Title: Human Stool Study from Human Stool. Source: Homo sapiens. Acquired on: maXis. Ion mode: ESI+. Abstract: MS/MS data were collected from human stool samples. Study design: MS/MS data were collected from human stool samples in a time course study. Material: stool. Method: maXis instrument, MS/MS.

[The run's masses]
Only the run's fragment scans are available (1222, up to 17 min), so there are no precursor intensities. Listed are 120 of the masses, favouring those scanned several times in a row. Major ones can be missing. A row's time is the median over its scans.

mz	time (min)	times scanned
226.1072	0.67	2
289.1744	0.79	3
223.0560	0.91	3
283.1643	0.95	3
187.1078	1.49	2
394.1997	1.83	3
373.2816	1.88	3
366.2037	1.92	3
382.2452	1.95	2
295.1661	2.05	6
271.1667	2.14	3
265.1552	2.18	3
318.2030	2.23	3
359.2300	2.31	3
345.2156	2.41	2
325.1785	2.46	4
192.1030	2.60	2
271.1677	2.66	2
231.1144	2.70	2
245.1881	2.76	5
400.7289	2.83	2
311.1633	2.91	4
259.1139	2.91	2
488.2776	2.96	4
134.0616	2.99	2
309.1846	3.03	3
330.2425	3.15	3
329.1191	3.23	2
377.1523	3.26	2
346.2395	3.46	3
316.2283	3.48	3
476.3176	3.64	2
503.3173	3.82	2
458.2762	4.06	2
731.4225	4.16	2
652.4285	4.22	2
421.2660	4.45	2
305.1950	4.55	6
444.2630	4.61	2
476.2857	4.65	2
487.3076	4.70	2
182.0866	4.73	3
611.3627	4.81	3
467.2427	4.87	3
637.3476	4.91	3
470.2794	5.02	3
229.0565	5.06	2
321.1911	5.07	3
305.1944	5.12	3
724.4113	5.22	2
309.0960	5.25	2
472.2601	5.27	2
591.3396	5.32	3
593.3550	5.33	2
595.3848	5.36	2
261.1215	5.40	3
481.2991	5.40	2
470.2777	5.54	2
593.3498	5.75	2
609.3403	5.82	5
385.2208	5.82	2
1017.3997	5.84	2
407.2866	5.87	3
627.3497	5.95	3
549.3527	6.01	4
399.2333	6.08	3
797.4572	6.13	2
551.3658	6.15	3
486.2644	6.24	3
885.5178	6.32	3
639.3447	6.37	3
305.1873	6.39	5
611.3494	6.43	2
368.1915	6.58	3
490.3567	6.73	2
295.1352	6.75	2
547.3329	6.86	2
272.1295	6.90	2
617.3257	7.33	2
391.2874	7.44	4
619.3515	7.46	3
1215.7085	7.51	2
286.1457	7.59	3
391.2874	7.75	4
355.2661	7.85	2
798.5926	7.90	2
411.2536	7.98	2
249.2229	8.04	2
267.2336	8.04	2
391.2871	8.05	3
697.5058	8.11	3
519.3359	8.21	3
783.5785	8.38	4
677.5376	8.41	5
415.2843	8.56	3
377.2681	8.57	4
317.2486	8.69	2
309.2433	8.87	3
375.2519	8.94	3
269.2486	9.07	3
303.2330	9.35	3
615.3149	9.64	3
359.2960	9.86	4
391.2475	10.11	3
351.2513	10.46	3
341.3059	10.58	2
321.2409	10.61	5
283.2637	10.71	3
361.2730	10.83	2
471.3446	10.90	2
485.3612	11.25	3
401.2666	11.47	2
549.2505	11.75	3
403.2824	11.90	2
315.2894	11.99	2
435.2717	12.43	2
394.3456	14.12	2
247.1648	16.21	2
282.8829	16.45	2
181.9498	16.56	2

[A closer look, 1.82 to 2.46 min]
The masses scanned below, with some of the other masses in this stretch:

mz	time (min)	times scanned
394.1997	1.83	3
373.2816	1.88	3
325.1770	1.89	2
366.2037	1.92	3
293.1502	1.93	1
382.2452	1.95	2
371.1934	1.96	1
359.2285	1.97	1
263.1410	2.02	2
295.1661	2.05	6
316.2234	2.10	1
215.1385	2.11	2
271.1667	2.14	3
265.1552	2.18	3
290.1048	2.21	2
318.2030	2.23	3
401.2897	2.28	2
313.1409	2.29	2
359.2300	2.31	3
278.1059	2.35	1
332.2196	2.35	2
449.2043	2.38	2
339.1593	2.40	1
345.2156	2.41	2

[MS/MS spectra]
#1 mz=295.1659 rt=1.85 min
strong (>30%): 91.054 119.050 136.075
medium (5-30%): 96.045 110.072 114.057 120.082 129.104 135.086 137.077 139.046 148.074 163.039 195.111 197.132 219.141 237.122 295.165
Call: Likely formula C15H22N2O4 ([M+H]+, ion C15H23N2O4+). Confidence 0.87. Class: Carboxylic acids and derivatives.
Candidates for C15H22N2O4 [M+H]+, with the chance of each: 2-(6-aminohexanoylamino)-3-(4-hydroxyphenyl)propanoic acid, NCCCCCC(=O)NC(Cc1ccc(O)cc1)C(=O)O, p=0.25 | H-Tyr-Ile-OH, CCC(C)C(NC(=O)C(N)Cc1ccc(O)cc1)C(=O)O, p=0.06 | H-Tyr-Leu-OH, CC(C)CC(NC(=O)C(N)Cc1ccc(O)cc1)C(=O)O, p=0.04 | H-Leu-Tyr-OH, CC(C)CC(N)C(=O)NC(Cc1ccc(O)cc1)C(=O)O, p=0.04 | something else, p=0.61
Peaks: 295.165 C15H23N2O4+ precursor | 237.122 C12H17N2O3+ (C3H6O lost) | 163.039 C9H7O3+ | 136.075 C8H10NO+ | 120.082 C8H10N+ | 119.050 C8H7O+ | 96.045 C5H6NO+ | 91.054 C7H7+

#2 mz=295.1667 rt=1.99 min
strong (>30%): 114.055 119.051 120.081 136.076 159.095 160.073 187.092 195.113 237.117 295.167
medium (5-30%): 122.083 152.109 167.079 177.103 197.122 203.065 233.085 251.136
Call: Ion formula probably C15H23N2O4+. This scan alone may not settle the call.

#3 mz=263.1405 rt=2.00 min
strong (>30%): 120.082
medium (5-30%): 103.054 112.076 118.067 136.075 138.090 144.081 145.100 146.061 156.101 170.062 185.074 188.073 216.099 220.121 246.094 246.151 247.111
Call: Ion formula probably C14H19N2O3+. This scan alone may not settle the call.

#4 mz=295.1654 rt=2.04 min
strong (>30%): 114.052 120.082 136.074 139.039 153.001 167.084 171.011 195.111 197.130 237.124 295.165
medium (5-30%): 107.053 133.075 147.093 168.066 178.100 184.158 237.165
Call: Composition C15H23N2O4+; not identified further. This scan alone may not settle the call.

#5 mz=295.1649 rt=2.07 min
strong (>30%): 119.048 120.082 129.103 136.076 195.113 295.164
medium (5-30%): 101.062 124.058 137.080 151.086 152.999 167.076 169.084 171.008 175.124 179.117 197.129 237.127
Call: Composition C15H23N2O4+; not identified further. This scan alone may not settle the call.

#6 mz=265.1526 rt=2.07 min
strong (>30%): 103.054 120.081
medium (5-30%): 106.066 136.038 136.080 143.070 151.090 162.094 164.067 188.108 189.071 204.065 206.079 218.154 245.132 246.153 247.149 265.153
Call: Neutral losses: C3H9N to 206.079. Fragments with one fitting formula: 120.081 C8H10N+, 103.054 C8H7+. Possible markers: 120.081 (phenylalanine immonium). Formula: undetermined. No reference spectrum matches.

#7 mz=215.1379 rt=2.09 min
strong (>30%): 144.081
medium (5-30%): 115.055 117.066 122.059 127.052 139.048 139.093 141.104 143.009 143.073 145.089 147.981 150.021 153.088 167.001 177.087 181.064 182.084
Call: Formula: undetermined. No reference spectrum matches.

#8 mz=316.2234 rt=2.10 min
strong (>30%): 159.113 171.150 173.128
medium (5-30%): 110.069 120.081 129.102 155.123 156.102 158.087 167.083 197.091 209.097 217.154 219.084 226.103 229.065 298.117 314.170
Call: Fragments with one fitting formula: 171.150 C9H19N2O+, 120.081 C8H10N+. Possible markers: 120.081 (phenylalanine immonium). Formula candidates: C15H30N3O4+, score 0.11. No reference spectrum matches.

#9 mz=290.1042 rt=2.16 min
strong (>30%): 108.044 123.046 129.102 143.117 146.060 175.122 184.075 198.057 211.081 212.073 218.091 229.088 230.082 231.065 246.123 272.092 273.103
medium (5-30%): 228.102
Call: Neutral losses: H2O to 272.092, C2H4O2 to 230.082. Formula: undetermined. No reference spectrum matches.

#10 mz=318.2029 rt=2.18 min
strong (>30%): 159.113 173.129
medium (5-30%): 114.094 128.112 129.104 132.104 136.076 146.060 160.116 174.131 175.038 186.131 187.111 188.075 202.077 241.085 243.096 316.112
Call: Likely formula C14H27N3O5 ([M+H]+, ion C14H28N3O5+). Confidence 0.79.
Peaks: 187.111 C13H15O+ | 173.129 C8H17N2O2+ | 159.113 C7H15N2O2+ | 146.060 C9H8NO+ | 136.076 C8H10NO+

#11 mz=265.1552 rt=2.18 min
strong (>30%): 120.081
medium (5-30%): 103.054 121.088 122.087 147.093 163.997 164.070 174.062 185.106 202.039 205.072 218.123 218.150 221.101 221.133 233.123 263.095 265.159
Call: Likely formula C14H20N2O3 ([M+H]+, ion C14H21N2O3+).

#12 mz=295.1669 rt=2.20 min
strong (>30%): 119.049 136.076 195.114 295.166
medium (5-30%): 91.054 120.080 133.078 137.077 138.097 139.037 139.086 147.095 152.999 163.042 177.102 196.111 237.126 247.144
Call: Likely formula C15H22N2O4 ([M+H]+, ion C15H23N2O4+). Confidence 0.92. Class: Carboxylic acids and derivatives.
Candidates for C15H22N2O4 [M+H]+, with the chance of each: H-Tyr-Leu-OH, CC(C)CC(NC(=O)C(N)Cc1ccc(O)cc1)C(=O)O, p=0.09 | H-Tyr-Ile-OH, CCC(C)C(NC(=O)C(N)Cc1ccc(O)cc1)C(=O)O, p=0.08 | H-Leu-Tyr-OH, CC(C)CC(N)C(=O)NC(Cc1ccc(O)cc1)C(=O)O, p=0.04 | something else, p=0.79
Peaks: 295.166 C15H23N2O4+ precursor | 247.144 C14H19N2O2+ (CH4O2 lost) | 196.111 C14H14N+ | 195.114 C10H15N2O2+ | 177.102 C10H13N2O+ | 139.086 C7H11N2O+ | 136.076 C8H10NO+ | 120.080 C8H10N+ | 119.049 C8H7O+ | 91.054 C7H7+

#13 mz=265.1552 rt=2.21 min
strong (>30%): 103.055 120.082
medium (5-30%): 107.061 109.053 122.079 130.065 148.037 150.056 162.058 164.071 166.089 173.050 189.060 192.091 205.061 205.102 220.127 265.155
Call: Likely formula C14H20N2O3 ([M+H]+, ion C14H21N2O3+). Confidence 0.74.
Peaks: 265.155 C14H21N2O3+ precursor | 192.091 C10H12N2O2+• | 164.071 C9H10NO2+ | 150.056 C8H8NO2+ | 130.065 C9H8N+ | 120.082 C8H10N+ | 109.053 C6H7NO+• | 107.061 C6H7N2+ | 103.055 C8H7+

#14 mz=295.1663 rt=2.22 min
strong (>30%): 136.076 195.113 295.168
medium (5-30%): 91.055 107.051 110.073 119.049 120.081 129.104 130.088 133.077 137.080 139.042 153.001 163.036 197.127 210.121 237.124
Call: Likely formula C15H22N2O4 ([M+H]+, ion C15H23N2O4+). Confidence 0.93. Class: Carboxylic acids and derivatives.
Candidates for C15H22N2O4 [M+H]+, with the chance of each: H-Tyr-Ile-OH, CCC(C)C(NC(=O)C(N)Cc1ccc(O)cc1)C(=O)O, p=0.07 | H-Tyr-Leu-OH, CC(C)CC(NC(=O)C(N)Cc1ccc(O)cc1)C(=O)O, p=0.05 | 2-(6-aminohexanoylamino)-3-(4-hydroxyphenyl)propanoic acid, NCCCCCC(=O)NC(Cc1ccc(O)cc1)C(=O)O, p=0.04 | something else, p=0.84
Peaks: 295.168 C15H23N2O4+ precursor | 237.124 C12H17N2O3+ (C3H6O lost) | 195.113 C10H15N2O2+ | 136.076 C8H10NO+ | 133.077 C8H9N2+ | 120.081 C8H10N+ | 119.049 C8H7O+ | 91.055 C7H7+

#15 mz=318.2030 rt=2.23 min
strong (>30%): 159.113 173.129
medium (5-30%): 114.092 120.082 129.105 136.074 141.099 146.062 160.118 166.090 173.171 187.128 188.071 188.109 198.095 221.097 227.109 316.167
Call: Ion formula probably C14H28N3O5+. Confidence 0.54. Class: Carboxylic acids and derivatives.
Candidates for C14H27N3O5 [M+H]+, with the chance of each: Ser-Val-Leu, CC(C)CC(NC(=O)C(NC(=O)C(N)CO)C(C)C)C(=O)O, p=0.14 | Ser-Val-Ile, CCC(C)C(NC(=O)C(NC(=O)C(N)CO)C(C)C)C(=O)O, p=0.04 | Leu-Ser-Val, CC(C)CC(N)C(=O)NC(CO)C(=O)NC(C(=O)O)C(C)C, p=0.03 | something else, p=0.79
Peaks: 173.129 C8H17N2O2+ | 159.113 C7H15N2O2+ | 120.082 C8H10N+ | 114.092 C6H12NO+

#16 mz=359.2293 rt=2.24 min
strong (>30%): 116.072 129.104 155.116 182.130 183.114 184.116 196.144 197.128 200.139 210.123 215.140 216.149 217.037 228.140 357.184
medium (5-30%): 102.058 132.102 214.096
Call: Ion formula probably C16H31N4O5+. The call may need more than this one scan. Confidence 0.59.
Peaks: 228.140 C15H18NO+ | 216.149 C13H18N3+ | 215.140 C10H19N2O3+ | 214.096 C9H14N2O4+• | 210.123 C10H16N3O2+ | 200.139 C9H18N3O2+ | 197.128 C10H17N2O2+ | 196.144 C10H18N3O+ | 183.114 C9H15N2O2+ | 132.102 C6H14NO2+

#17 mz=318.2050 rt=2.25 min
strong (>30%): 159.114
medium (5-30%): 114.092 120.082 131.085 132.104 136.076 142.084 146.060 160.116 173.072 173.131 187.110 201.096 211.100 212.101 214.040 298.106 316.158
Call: Likely formula C14H27N3O5 ([M+H]+, ion C14H28N3O5+). This scan alone may not settle the call. Confidence 0.71.
Candidates for C14H27N3O5 [M+H]+, with the chance of each: Ser-Val-Leu, CC(C)CC(NC(=O)C(NC(=O)C(N)CO)C(C)C)C(=O)O, p=0.06 | Val-Ser-Ile, CCC(C)C(NC(=O)C(CO)NC(=O)C(N)C(C)C)C(=O)O, p=0.05 | Ser-Val-Ile, CCC(C)C(NC(=O)C(NC(=O)C(N)CO)C(C)C)C(=O)O, p=0.05 | something else, p=0.84
Peaks: 159.114 C7H15N2O2+ | 146.060 C9H8NO+ | 136.076 C8H10NO+ | 131.085 C10H11+ | 114.092 C6H12NO+

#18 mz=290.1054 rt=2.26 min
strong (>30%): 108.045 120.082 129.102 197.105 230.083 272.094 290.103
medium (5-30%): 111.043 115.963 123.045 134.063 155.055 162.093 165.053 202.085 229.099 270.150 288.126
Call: Neutral losses: H2O to 272.094, C2H4O2 to 230.083. Fragments with one fitting formula: 120.082 C8H10N+. Possible markers: 120.082 (phenylalanine immonium). Formula: undetermined. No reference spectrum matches.

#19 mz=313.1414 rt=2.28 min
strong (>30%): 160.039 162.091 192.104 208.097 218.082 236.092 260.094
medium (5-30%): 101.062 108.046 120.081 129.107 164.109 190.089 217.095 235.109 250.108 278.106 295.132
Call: Composition C14H21N2O6+; not identified further. Confidence 0.91.
Peaks: 260.094 C14H14NO4+ (2 H2O + NH3 lost) | 250.108 C13H16NO4+ (CH5NO2 lost) | 236.092 C12H14NO4+ (C2H7NO2 lost) | 235.109 C12H15N2O3+ (C2H6O3 lost) | 218.082 C12H12NO3+ | 208.097 C11H14NO3+ | 162.091 C10H12NO+ | 160.039 C9H6NO2+ | 120.081 C8H10N+

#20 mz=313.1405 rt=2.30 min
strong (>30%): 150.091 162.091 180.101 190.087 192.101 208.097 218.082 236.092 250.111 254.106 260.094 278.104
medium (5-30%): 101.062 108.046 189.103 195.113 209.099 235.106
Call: Ion formula probably C14H21N2O6+. Confidence 0.79.
Peaks: 278.104 C14H16NO5+ (H2O + NH3 lost) | 260.094 C14H14NO4+ (2 H2O + NH3 lost) | 236.092 C12H14NO4+ (C2H7NO2 lost) | 218.082 C12H12NO3+ | 208.097 C11H14NO3+ | 195.113 C10H15N2O2+ | 192.101 C11H14NO2+ | 190.087 C11H12NO2+ | 189.103 C11H13N2O+ | 180.101 C10H14NO2+ | 162.091 C10H12NO+ | 150.091 C9H12NO+

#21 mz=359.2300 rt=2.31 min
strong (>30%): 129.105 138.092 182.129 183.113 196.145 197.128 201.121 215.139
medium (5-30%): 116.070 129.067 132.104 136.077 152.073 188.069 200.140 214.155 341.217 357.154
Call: Ion formula probably C16H31N4O5+. Confidence 0.64.
Peaks: 341.217 C16H29N4O4+ (H2O lost) | 215.139 C10H19N2O3+ | 214.155 C10H20N3O2+ | 200.140 C9H18N3O2+ | 197.128 C10H17N2O2+ | 196.145 C10H18N3O+ | 183.113 C9H15N2O2+ | 182.129 C9H16N3O+ | 138.092 C8H12NO+ | 116.070 C5H10NO2+

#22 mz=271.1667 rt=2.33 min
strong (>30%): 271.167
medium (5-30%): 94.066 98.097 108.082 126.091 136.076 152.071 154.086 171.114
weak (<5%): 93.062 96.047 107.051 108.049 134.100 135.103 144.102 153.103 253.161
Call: Fragments with one fitting formula: 136.076 C8H10NO+, 98.097 C6H12N+, 94.066 C6H8N+. Possible markers: 136.076 (tyrosine immonium). Formula candidates: C13H23N2O4+, score 0.26. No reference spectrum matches.

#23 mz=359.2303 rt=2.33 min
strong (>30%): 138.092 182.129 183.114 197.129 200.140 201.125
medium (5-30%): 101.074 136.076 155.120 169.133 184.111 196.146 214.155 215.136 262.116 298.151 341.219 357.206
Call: Ion formula probably C16H31N4O5+. This ion alone may not settle the call. Confidence 0.58.
Peaks: 341.219 C16H29N4O4+ (H2O lost) | 298.151 C14H22N2O5+• | 214.155 C10H20N3O2+ | 200.140 C9H18N3O2+ | 197.129 C10H17N2O2+ | 184.111 C13H14N+ | 183.114 C9H15N2O2+ | 182.129 C9H16N3O+ | 169.133 C9H17N2O+ | 138.092 C8H12NO+ | 136.076 C8H10NO+

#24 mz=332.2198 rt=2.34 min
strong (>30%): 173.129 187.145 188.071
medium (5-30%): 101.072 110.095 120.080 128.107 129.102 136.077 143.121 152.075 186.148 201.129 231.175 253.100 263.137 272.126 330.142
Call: Composition C15H30N3O5+; not identified further. This scan alone may not settle the call.

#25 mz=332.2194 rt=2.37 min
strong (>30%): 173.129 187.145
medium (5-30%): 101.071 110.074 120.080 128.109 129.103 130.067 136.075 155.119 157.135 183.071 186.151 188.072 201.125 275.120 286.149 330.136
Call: Ion formula probably C15H30N3O5+. Confidence 0.53.
Candidates for C15H29N3O5 [M+H]+, with the chance of each: Thr-Val-Leu, CC(C)CC(NC(=O)C(NC(=O)C(N)C(C)O)C(C)C)C(=O)O, p=0.15 | Ser-Ile-Ile, CCC(C)C(NC(=O)C(NC(=O)C(N)CO)C(C)CC)C(=O)O, p=0.05 | Ser-Leu-Leu, CC(C)CC(NC(=O)C(CC(C)C)NC(=O)C(N)CO)C(=O)O, p=0.04 | something else, p=0.76
Peaks: 201.125 C12H15N3+• | 187.145 C9H19N2O2+ | 173.129 C8H17N2O2+ | 155.119 C8H15N2O+ | 129.103 C6H13N2O+ | 120.080 C8H10N+ | 101.071 C4H9N2O+

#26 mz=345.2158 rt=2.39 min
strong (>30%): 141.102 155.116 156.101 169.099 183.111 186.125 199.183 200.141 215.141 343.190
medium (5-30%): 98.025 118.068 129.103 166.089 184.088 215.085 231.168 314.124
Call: Likely formula C15H28N4O5 ([M+H]+, ion C15H29N4O5+). This scan alone may not settle the call. Confidence 0.89.
Candidates for C15H28N4O5 [M+H]+, with the chance of each: Asn-Val-Leu, CC(C)CC(NC(=O)C(NC(=O)C(N)CC(N)=O)C(C)C)C(=O)O, p=0.15 | Asn-Val-Ile, CCC(C)C(NC(=O)C(NC(=O)C(N)CC(N)=O)C(C)C)C(=O)O, p=0.04 | something else, p=0.81
Peaks: 215.141 C13H17N3+• | 186.125 C8H16N3O2+ | 156.101 C8H14NO2+ | 141.102 C7H13N2O+ | 129.103 C6H13N2O+ | 98.025 C4H4NO2+

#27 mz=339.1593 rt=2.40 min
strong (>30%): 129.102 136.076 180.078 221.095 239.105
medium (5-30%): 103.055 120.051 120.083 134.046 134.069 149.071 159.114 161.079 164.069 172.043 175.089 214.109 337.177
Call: Fragments with one fitting formula: 103.055 C8H7+. Formula: undetermined. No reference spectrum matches.

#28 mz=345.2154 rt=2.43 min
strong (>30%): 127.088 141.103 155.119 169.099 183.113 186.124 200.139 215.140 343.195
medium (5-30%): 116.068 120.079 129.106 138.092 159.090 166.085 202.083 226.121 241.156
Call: Likely formula C15H28N4O5 ([M+H]+, ion C15H29N4O5+). This scan alone may not settle the call. Confidence 0.86.
Candidates for C15H28N4O5 [M+H]+, with the chance of each: Asn-Val-Leu, CC(C)CC(NC(=O)C(NC(=O)C(N)CC(N)=O)C(C)C)C(=O)O, p=0.15 | Asn-Val-Ile, CCC(C)C(NC(=O)C(NC(=O)C(N)CC(N)=O)C(C)C)C(=O)O, p=0.04 | something else, p=0.81
Peaks: 241.156 C12H21N2O3+ | 215.140 C10H19N2O3+ | 202.083 C7H12N3O4+ | 200.139 C9H18N3O2+ | 186.124 C8H16N3O2+ | 183.113 C9H15N2O2+ | 166.085 C7H10N4O+• | 155.119 C8H15N2O+ | 141.103 C7H13N2O+ | 138.092 C8H12NO+ | 127.088 C6H11N2O+

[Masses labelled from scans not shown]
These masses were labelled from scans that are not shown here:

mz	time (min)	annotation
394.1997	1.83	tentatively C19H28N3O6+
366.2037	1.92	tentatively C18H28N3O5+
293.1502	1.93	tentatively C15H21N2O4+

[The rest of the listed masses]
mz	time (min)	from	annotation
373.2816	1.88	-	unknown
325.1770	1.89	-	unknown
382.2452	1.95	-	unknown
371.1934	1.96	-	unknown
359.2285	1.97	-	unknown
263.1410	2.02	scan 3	tentatively C14H19N2O3+
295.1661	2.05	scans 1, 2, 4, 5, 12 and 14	probably C15H22N2O4 [M+H]+
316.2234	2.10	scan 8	unknown
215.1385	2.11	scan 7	unknown
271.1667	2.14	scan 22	unknown
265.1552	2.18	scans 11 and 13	probably C14H20N2O3 [M+H]+
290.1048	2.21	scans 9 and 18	unknown
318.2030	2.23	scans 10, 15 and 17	probably C14H27N3O5 [M+H]+
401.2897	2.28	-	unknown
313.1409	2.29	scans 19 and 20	C14H21N2O6+
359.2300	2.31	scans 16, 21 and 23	tentatively C16H31N4O5+
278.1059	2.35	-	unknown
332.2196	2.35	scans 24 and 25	probably C15H30N3O5+
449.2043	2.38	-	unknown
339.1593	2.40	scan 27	unknown
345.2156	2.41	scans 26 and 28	probably C15H28N4O5 [M+H]+